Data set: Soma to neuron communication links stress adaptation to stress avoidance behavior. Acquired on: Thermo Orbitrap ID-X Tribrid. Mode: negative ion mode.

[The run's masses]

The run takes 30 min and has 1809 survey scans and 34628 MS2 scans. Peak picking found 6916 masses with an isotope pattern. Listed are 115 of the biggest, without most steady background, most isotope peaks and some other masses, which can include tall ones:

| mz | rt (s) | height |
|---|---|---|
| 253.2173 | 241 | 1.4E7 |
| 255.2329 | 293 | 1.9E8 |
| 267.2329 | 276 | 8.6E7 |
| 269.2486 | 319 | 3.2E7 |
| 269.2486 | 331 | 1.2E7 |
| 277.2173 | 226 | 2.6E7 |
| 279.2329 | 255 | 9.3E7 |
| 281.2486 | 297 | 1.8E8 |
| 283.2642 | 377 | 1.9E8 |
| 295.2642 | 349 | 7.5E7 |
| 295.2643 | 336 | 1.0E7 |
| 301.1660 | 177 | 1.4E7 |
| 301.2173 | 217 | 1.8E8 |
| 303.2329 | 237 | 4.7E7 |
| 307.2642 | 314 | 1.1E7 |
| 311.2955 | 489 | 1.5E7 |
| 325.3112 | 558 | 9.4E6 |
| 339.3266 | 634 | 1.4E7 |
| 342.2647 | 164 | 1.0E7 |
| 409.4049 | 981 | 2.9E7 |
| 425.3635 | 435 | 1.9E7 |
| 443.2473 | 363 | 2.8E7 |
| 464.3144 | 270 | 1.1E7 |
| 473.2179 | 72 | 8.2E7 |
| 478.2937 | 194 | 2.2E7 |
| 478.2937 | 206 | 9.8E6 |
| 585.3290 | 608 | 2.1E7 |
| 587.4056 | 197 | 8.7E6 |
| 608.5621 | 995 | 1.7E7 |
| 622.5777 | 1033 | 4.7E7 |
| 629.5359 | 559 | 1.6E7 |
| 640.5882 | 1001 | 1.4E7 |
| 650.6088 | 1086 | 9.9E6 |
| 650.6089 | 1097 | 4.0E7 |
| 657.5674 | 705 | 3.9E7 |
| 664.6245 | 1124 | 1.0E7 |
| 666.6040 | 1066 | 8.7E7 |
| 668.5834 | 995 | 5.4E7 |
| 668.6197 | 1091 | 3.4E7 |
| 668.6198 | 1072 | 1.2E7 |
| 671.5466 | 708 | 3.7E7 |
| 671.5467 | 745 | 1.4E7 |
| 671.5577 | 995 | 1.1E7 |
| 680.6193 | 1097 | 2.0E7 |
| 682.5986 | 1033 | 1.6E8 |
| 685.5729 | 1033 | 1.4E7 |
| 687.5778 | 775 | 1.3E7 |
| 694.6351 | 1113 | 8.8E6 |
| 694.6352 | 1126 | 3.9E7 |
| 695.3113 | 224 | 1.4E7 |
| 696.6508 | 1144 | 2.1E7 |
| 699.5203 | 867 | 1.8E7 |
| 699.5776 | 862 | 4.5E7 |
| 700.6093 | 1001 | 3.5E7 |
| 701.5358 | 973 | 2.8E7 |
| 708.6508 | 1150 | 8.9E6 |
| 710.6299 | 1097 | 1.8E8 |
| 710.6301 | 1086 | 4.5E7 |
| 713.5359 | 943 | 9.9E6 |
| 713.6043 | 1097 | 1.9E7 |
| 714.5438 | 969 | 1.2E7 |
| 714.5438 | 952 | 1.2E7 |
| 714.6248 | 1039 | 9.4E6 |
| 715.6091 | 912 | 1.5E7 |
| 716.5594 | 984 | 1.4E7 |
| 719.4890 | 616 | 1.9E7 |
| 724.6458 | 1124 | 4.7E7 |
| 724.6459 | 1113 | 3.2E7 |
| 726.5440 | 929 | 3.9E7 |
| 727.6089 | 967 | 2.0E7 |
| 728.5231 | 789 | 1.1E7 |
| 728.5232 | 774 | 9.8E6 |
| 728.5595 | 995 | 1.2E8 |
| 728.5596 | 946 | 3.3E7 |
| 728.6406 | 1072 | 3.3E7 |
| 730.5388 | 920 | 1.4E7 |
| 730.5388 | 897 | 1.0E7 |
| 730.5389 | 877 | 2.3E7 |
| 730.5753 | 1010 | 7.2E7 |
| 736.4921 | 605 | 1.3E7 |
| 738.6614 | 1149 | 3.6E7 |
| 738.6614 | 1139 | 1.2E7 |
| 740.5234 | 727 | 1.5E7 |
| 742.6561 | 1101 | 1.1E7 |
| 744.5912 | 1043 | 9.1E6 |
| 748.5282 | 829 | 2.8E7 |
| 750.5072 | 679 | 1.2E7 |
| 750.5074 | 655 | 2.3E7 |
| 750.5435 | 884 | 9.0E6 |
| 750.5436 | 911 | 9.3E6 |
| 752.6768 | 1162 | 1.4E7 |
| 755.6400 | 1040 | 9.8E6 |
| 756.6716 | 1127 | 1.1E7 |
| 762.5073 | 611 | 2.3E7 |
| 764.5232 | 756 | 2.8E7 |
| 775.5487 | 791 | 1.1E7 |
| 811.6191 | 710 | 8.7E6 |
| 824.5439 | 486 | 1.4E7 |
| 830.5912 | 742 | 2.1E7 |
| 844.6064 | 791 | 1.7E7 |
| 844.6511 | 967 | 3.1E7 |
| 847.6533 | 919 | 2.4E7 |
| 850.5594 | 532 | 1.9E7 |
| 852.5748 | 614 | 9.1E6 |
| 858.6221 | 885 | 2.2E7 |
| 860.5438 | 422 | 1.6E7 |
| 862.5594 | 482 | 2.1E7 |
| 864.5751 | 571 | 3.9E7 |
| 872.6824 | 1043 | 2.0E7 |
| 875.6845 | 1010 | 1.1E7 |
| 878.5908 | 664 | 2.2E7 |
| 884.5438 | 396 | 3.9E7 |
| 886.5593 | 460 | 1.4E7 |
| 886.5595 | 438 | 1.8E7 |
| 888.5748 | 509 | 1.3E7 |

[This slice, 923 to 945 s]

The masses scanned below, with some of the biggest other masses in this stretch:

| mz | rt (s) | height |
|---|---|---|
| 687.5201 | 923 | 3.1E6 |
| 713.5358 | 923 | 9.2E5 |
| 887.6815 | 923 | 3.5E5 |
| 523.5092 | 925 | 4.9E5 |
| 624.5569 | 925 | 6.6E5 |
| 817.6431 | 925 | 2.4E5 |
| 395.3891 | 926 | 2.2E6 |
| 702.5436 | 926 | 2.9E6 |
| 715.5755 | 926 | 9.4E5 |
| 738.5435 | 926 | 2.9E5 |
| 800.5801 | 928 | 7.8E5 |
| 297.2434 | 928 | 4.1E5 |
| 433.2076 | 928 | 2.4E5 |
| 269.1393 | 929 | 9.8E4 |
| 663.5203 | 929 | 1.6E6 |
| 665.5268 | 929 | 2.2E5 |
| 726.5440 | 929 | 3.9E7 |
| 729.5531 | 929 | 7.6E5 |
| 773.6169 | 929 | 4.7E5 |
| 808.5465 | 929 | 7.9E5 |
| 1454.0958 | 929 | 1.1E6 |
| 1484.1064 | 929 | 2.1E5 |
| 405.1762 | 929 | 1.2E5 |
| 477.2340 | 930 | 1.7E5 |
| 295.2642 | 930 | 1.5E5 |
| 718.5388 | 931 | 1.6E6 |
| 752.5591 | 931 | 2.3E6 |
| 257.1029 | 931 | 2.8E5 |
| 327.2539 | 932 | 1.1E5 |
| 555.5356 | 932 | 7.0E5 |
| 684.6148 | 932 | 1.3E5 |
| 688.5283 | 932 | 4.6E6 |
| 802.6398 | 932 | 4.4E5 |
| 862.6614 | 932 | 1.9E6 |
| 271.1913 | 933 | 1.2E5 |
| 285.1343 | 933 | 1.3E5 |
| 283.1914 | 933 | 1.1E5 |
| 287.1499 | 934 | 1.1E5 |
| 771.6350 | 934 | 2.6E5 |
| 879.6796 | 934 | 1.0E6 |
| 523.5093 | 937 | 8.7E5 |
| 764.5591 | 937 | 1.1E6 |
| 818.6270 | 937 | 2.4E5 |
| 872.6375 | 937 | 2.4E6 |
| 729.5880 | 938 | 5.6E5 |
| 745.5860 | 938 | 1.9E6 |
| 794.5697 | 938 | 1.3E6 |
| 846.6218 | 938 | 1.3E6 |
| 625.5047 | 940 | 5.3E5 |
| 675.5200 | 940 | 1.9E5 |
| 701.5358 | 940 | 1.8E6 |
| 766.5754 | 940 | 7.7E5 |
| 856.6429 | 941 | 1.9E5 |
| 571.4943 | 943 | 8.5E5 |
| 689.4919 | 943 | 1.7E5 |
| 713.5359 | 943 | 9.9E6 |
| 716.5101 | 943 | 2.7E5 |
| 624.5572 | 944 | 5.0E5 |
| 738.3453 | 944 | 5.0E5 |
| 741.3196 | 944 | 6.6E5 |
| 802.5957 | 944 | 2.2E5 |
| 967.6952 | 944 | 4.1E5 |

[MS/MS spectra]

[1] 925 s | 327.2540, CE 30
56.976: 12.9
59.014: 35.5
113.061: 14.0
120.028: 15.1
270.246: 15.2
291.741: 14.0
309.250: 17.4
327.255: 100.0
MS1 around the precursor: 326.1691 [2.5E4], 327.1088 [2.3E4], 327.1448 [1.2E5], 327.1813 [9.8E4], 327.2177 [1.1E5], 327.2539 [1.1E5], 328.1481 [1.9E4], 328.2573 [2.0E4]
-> Composition C19H35O4-; not identified further. A better scan would help confirm this. The spectrum may be mixed.

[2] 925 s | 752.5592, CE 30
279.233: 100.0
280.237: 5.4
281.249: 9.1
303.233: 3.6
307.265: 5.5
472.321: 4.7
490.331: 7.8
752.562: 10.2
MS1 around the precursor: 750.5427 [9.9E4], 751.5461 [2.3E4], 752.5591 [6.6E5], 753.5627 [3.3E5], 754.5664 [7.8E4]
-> Tentatively the lipid PE O-38:4 (C43H80NO7P, [M-H]-).
Peak assignments: 752.562 C43H79NO7P- (precursor); 490.331 C25H49NO6P-; 472.321 C25H47NO5P-; 307.265 C20H35O2-; 281.249 C18H33O2-; 279.233 C18H31O2-

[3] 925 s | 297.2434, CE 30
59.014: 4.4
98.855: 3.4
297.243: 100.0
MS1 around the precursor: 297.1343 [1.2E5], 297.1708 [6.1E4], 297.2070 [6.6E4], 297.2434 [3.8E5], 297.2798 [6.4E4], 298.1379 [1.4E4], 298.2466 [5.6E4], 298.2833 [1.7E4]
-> Composition C18H33O3-; not identified further. A better scan would help confirm this.
Peak assignments: 297.243 C18H33O3- (precursor); 59.014 C2H3O2-

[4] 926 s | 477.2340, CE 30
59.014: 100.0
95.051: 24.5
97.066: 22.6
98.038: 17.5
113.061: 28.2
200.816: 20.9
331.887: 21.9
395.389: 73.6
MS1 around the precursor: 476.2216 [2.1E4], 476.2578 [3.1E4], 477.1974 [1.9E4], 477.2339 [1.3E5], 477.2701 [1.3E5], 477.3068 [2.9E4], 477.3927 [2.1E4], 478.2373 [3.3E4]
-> Best ion formula, uncertain: C22H37O11-. A better scan would help confirm this. The spectrum may be mixed.
Peak assignments: 113.061 C6H9O2-; 97.066 C6H9O-; 95.051 C6H7O-; 59.014 C2H3O2-

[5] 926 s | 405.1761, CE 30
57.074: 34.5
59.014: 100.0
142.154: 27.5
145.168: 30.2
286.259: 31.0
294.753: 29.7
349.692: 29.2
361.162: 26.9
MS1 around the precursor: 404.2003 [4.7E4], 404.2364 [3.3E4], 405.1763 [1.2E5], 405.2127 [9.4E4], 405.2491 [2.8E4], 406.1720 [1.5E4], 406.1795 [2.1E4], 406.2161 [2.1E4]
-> Best ion formula, uncertain: C18H29O10-. A better scan would help confirm this. Much of the strong signal is not assigned to this ion. The spectrum may be mixed.

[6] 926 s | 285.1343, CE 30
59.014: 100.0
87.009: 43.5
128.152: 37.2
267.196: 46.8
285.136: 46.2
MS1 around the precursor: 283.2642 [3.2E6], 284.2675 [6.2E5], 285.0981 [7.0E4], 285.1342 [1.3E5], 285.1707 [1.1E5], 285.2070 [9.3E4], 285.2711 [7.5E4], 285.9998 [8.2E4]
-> Best ion formula, uncertain: C14H21O6-. The spectrum may be mixed.
Peak assignments: 285.136 C14H21O6- (precursor); 87.009 C3H3O3-; 59.014 C2H3O2-

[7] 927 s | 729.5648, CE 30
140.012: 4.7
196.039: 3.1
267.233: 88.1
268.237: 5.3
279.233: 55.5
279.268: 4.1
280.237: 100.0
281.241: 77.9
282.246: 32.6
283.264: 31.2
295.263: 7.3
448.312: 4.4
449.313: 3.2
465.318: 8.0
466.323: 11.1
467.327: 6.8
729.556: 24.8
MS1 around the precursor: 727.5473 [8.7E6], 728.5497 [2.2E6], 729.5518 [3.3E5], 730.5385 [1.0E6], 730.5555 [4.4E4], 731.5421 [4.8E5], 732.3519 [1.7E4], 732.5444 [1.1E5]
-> Best ion formula, uncertain: C41H79NO7P-. The selected precursor is its M+1 isotope peak.

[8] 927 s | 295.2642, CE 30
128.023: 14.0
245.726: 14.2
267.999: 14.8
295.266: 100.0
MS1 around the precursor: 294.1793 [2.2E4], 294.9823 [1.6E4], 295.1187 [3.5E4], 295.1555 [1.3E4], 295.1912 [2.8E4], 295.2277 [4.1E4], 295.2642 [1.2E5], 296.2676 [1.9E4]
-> Composition C19H35O2-; not identified further. Possibly formed in the source. The spectrum may be mixed.

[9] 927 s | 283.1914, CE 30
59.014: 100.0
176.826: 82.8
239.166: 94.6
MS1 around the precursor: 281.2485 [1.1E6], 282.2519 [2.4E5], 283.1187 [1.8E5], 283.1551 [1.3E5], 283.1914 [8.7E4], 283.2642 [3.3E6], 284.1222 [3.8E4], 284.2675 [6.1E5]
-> Ion C16H27O4-, likely [M-H]- of C16H28O4; structure open. The spectrum may be mixed.
Peak assignments: 239.166 C14H23O3- (loss of C2H4O); 59.014 C2H3O2-

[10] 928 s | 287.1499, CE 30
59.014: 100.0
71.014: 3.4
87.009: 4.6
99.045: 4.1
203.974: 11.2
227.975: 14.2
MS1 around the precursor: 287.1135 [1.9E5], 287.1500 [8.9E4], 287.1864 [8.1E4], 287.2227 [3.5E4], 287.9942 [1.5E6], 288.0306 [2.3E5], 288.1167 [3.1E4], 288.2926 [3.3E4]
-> Best ion formula, uncertain: C14H23O6-. The spectrum may be mixed.
Peak assignments: 99.045 C5H7O2-; 87.009 C3H3O3-; 59.014 C2H3O2-

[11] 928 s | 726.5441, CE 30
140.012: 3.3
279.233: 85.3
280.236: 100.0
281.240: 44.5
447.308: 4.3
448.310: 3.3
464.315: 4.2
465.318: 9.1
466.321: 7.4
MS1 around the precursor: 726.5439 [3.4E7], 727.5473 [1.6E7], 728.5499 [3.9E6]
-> Composition C41H77NO7P-; not identified further. Class: Glycerophospholipids.
Peak assignments: 464.315 C23H47NO6P-; 279.233 C18H31O2-

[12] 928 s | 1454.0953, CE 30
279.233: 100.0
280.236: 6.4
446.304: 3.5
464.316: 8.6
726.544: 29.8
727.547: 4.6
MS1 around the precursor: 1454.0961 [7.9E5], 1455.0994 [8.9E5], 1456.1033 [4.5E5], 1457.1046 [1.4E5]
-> Comes out with scan 11, and the two masses fit one molecule, C41H78NO7P, as [M-H]- there and [2M-H]- here. That would make the ion C82H155N2O14P2-.
Peak assignments: 464.316 C23H47NO6P-; 279.233 C18H31O2-

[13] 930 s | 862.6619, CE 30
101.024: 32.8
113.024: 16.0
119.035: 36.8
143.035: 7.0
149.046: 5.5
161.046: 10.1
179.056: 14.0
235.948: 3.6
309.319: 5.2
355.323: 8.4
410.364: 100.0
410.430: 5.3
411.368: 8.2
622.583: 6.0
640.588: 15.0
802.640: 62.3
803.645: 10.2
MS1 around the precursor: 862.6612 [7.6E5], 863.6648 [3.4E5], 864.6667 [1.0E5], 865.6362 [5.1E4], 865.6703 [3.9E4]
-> Ion C47H92NO12-, likely [M+CH3COO]- of C45H89NO10; structure open.
Peak assignments: 802.640 C45H88NO10- (loss of C2H4O2); 640.588 C39H78NO5-; 410.364 C25H48NO3-; 355.323 C22H43O3-; 179.056 C6H11O6-; 161.046 C6H9O5-; 149.046 C5H9O5-; 143.035 C6H7O4-; 119.035 C4H7O4-; 113.024 C5H5O3-; 101.024 C4H5O3-

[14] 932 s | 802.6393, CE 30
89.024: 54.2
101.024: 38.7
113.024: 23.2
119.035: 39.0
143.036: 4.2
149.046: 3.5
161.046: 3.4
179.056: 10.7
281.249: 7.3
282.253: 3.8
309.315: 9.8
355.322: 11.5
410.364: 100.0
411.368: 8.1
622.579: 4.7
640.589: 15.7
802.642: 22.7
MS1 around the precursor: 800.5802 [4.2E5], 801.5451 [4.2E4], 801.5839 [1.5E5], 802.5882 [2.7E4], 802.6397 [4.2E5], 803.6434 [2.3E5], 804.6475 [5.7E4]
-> Appears at about the same time as scan 13, and the two masses fit one molecule, C45H89NO10, as [M+CH3COO]- there and [M-H]- here. Lipid HexCer 39:0;O4 (C45H89NO10, [M-H]-); chains and positions are not fixed.
Peak assignments: 802.642 C45H88NO10- (precursor); 640.589 C39H78NO5-; 622.579 C39H76NO4-; 410.364 C25H48NO3-; 355.322 C22H43O3-; 309.315 C21H41O-; 281.249 C18H33O2-; 179.056 C6H11O6-; 143.036 C6H7O4-; 119.035 C4H7O4-; 113.024 C5H5O3-; 101.024 C4H5O3-; 89.024 C3H5O3-

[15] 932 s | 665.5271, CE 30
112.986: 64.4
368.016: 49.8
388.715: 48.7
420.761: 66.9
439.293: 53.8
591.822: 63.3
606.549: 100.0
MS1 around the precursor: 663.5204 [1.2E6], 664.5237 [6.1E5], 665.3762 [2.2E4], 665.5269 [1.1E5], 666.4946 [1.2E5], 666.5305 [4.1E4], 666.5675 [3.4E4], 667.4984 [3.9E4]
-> Reads as inorganic or metal-containing ion.

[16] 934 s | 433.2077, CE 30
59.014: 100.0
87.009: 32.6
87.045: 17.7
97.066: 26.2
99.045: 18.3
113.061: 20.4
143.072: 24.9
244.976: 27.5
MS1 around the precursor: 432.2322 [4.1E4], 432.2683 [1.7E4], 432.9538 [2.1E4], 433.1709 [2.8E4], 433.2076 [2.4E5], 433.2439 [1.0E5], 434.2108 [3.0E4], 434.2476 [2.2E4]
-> Best ion formula, uncertain: C20H33O10-. Another ion of the same compound would help confirm this.
Peak assignments: 143.072 C7H11O3-; 113.061 C6H9O2-; 99.045 C5H7O2-; 97.066 C6H9O-; 87.045 C4H7O2-; 87.009 C3H3O3-; 59.014 C2H3O2-

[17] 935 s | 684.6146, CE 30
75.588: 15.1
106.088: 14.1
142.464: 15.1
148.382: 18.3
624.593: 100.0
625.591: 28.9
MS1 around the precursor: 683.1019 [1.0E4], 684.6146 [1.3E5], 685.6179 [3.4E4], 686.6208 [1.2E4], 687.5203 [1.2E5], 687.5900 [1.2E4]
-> Likely the lipid Cer 39:0;O3 (C39H79NO4, [M+CH3COO]-).
Peak assignments: 624.593 C39H78NO4- (loss of C2H4O2); 106.088 C4H12NO2-

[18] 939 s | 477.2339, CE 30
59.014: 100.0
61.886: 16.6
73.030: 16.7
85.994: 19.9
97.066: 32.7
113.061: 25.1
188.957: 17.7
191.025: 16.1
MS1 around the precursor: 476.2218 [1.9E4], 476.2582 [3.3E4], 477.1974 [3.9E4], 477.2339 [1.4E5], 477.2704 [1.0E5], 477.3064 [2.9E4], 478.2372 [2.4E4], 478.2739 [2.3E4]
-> Composition C22H37O11-; not identified further.
Peak assignments: 113.061 C6H9O2-; 97.066 C6H9O-; 73.030 C3H5O2-; 59.014 C2H3O2-

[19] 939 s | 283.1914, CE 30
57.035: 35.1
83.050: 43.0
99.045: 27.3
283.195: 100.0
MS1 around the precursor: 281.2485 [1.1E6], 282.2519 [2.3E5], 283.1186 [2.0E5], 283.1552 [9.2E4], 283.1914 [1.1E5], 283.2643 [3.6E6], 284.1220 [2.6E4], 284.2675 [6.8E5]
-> Composition C16H27O4-; not identified further.
Peak assignments: 99.045 C5H7O2-; 83.050 C5H7O-; 57.035 C3H5O-

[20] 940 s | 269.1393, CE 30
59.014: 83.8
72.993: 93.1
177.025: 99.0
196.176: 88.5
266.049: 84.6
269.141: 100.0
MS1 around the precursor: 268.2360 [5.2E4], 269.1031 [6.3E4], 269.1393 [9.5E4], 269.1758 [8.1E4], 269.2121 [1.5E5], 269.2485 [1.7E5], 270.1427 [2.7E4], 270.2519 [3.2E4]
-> Best ion formula, uncertain: C14H21O5-. A better scan would help confirm this. The spectrum may be mixed.

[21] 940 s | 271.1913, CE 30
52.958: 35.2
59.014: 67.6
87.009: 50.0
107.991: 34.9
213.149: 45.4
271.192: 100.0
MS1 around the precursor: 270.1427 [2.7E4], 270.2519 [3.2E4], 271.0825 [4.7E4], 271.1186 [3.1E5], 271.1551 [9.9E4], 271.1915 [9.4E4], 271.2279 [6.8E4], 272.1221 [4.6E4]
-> Composition C15H27O4-; not identified further.
Peak assignments: 271.192 C15H27O4- (precursor); 213.149 C12H21O3- (loss of C3H6O); 87.009 C3H3O3-; 59.014 C2H3O2-

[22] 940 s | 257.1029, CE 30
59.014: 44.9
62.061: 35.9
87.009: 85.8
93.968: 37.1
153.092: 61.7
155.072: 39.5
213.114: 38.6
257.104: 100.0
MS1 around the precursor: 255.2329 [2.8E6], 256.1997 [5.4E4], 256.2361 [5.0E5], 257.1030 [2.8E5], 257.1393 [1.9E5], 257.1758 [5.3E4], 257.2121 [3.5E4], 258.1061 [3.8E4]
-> Composition C12H17O6-; not identified further.
Peak assignments: 257.104 C12H17O6- (precursor); 213.114 C11H17O4- (loss of CO2); 155.072 C8H11O3-; 153.092 C9H13O2-; 87.009 C3H3O3-; 59.014 C2H3O2-

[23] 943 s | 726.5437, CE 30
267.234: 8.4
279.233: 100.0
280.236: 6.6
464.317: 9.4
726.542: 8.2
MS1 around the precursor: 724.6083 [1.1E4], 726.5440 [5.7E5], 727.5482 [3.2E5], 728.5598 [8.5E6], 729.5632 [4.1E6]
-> Ion C41H77NO7P-, likely [M-H]- of C41H78NO7P; structure open. Class: Glycerophospholipids.
Peak assignments: 726.542 C41H77NO7P- (precursor); 279.233 C18H31O2-; 267.234 C17H31O2-

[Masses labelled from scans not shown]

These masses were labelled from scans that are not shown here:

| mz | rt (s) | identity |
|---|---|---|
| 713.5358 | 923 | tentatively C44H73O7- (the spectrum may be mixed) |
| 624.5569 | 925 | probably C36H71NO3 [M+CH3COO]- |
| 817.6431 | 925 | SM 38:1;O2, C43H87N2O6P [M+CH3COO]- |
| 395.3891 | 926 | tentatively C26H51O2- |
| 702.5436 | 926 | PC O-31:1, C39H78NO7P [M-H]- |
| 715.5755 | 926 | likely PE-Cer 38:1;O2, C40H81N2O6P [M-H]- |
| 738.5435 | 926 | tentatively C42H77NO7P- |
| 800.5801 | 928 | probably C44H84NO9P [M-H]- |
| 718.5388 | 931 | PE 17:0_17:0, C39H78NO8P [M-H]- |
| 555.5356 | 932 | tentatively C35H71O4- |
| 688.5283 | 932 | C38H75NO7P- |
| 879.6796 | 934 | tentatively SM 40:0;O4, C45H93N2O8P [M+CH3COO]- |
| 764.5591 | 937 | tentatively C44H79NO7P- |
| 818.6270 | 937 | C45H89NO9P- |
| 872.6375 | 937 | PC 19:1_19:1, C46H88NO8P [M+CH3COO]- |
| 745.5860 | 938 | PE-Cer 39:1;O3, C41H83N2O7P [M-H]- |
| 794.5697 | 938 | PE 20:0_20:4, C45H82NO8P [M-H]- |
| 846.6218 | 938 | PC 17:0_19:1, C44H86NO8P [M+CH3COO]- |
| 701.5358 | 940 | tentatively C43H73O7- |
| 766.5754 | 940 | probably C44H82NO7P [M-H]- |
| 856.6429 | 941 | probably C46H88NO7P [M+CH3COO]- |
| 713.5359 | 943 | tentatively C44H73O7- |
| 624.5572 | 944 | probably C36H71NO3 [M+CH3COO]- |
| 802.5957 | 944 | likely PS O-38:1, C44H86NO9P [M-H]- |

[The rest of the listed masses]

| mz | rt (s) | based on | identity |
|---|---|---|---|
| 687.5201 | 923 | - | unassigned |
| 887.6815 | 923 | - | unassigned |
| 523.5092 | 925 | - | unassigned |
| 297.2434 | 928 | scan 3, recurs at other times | probably C18H33O3- (perhaps background, or a peak's tail) |
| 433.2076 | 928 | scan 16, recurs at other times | tentatively C20H33O10- (perhaps background, or a peak's tail) |
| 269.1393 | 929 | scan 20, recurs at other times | tentatively C14H21O5- (the spectrum may be mixed) (perhaps background, or a peak's tail) |
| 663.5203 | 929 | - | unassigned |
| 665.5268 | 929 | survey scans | probably an isotope peak of 663.5203 |
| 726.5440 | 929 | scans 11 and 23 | probably C41H78NO7P [M-H]- |
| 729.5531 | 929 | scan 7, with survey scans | probably an isotope peak of 726.5440 |
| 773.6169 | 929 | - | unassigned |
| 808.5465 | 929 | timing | probably [M-H+CH3COONa]- of the molecule that gives 726.5440 (C41H78NO7P) |
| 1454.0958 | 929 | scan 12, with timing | probably [2M-H]- of the molecule that gives 726.5440 (C41H78NO7P) |
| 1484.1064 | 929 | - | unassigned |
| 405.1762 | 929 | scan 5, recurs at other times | tentatively C18H29O10- (the spectrum may be mixed) (perhaps background, or a peak's tail) |
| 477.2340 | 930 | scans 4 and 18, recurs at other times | tentatively C22H37O11- (the spectrum may be mixed) (perhaps background, or a peak's tail) |
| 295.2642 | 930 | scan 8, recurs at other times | probably C19H35O2- (the spectrum may be mixed) (perhaps background, or a peak's tail) |
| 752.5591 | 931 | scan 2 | tentatively PE O-38:4, C43H80NO7P [M-H]- |
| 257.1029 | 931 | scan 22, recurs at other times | C12H17O6- (perhaps background, or a peak's tail) |
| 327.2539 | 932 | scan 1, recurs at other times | probably C19H35O4- (the spectrum may be mixed) (perhaps background, or a peak's tail) |
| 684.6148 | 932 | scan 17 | likely Cer 39:0;O3, C39H79NO4 [M+CH3COO]- |
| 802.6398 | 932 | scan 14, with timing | probably [M-H]- of the molecule that gives 862.6614 (C45H89NO10) |
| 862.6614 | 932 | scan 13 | probably C45H89NO10 [M+CH3COO]- |
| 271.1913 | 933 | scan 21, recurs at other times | C15H27O4- (perhaps background, or a peak's tail) |
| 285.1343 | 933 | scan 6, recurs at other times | tentatively C14H21O6- (the spectrum may be mixed) (perhaps background, or a peak's tail) |
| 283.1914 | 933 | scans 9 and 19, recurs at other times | probably C16H28O4 [M-H]- (the spectrum may be mixed) (perhaps background, or a peak's tail) |
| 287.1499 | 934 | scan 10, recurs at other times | tentatively C14H23O6- (the spectrum may be mixed) (perhaps background, or a peak's tail) |
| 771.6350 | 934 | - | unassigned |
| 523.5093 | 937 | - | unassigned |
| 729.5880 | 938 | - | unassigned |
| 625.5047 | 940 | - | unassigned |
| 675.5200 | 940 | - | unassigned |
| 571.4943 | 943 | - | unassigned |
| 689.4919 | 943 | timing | probably [M+Cl]- of the molecule that gives 713.5359 (tentatively C42H70O5) |
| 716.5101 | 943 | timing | probably [M+NO3]- of the molecule that gives 713.5359 (tentatively C42H70O5) |
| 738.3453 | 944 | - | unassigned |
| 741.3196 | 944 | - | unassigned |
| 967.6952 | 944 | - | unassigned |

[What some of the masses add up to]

- At 929 s, 3 masses probably come from one molecule, C41H78NO7P: 726.5440 [M-H]-, 808.5465 [M-H+CH3COONa]- and 1454.0958 [2M-H]-.
- At 932 s, 2 masses probably come from one molecule, C45H89NO10: 862.6614 [M+CH3COO]- and 802.6398 [M-H]-.
- At 943 s, 3 masses probably come from one molecule, C42H70O5: 713.5359 [M+CH3COO]-, 689.4919 [M+Cl]- and 716.5101 [M+NO3]-.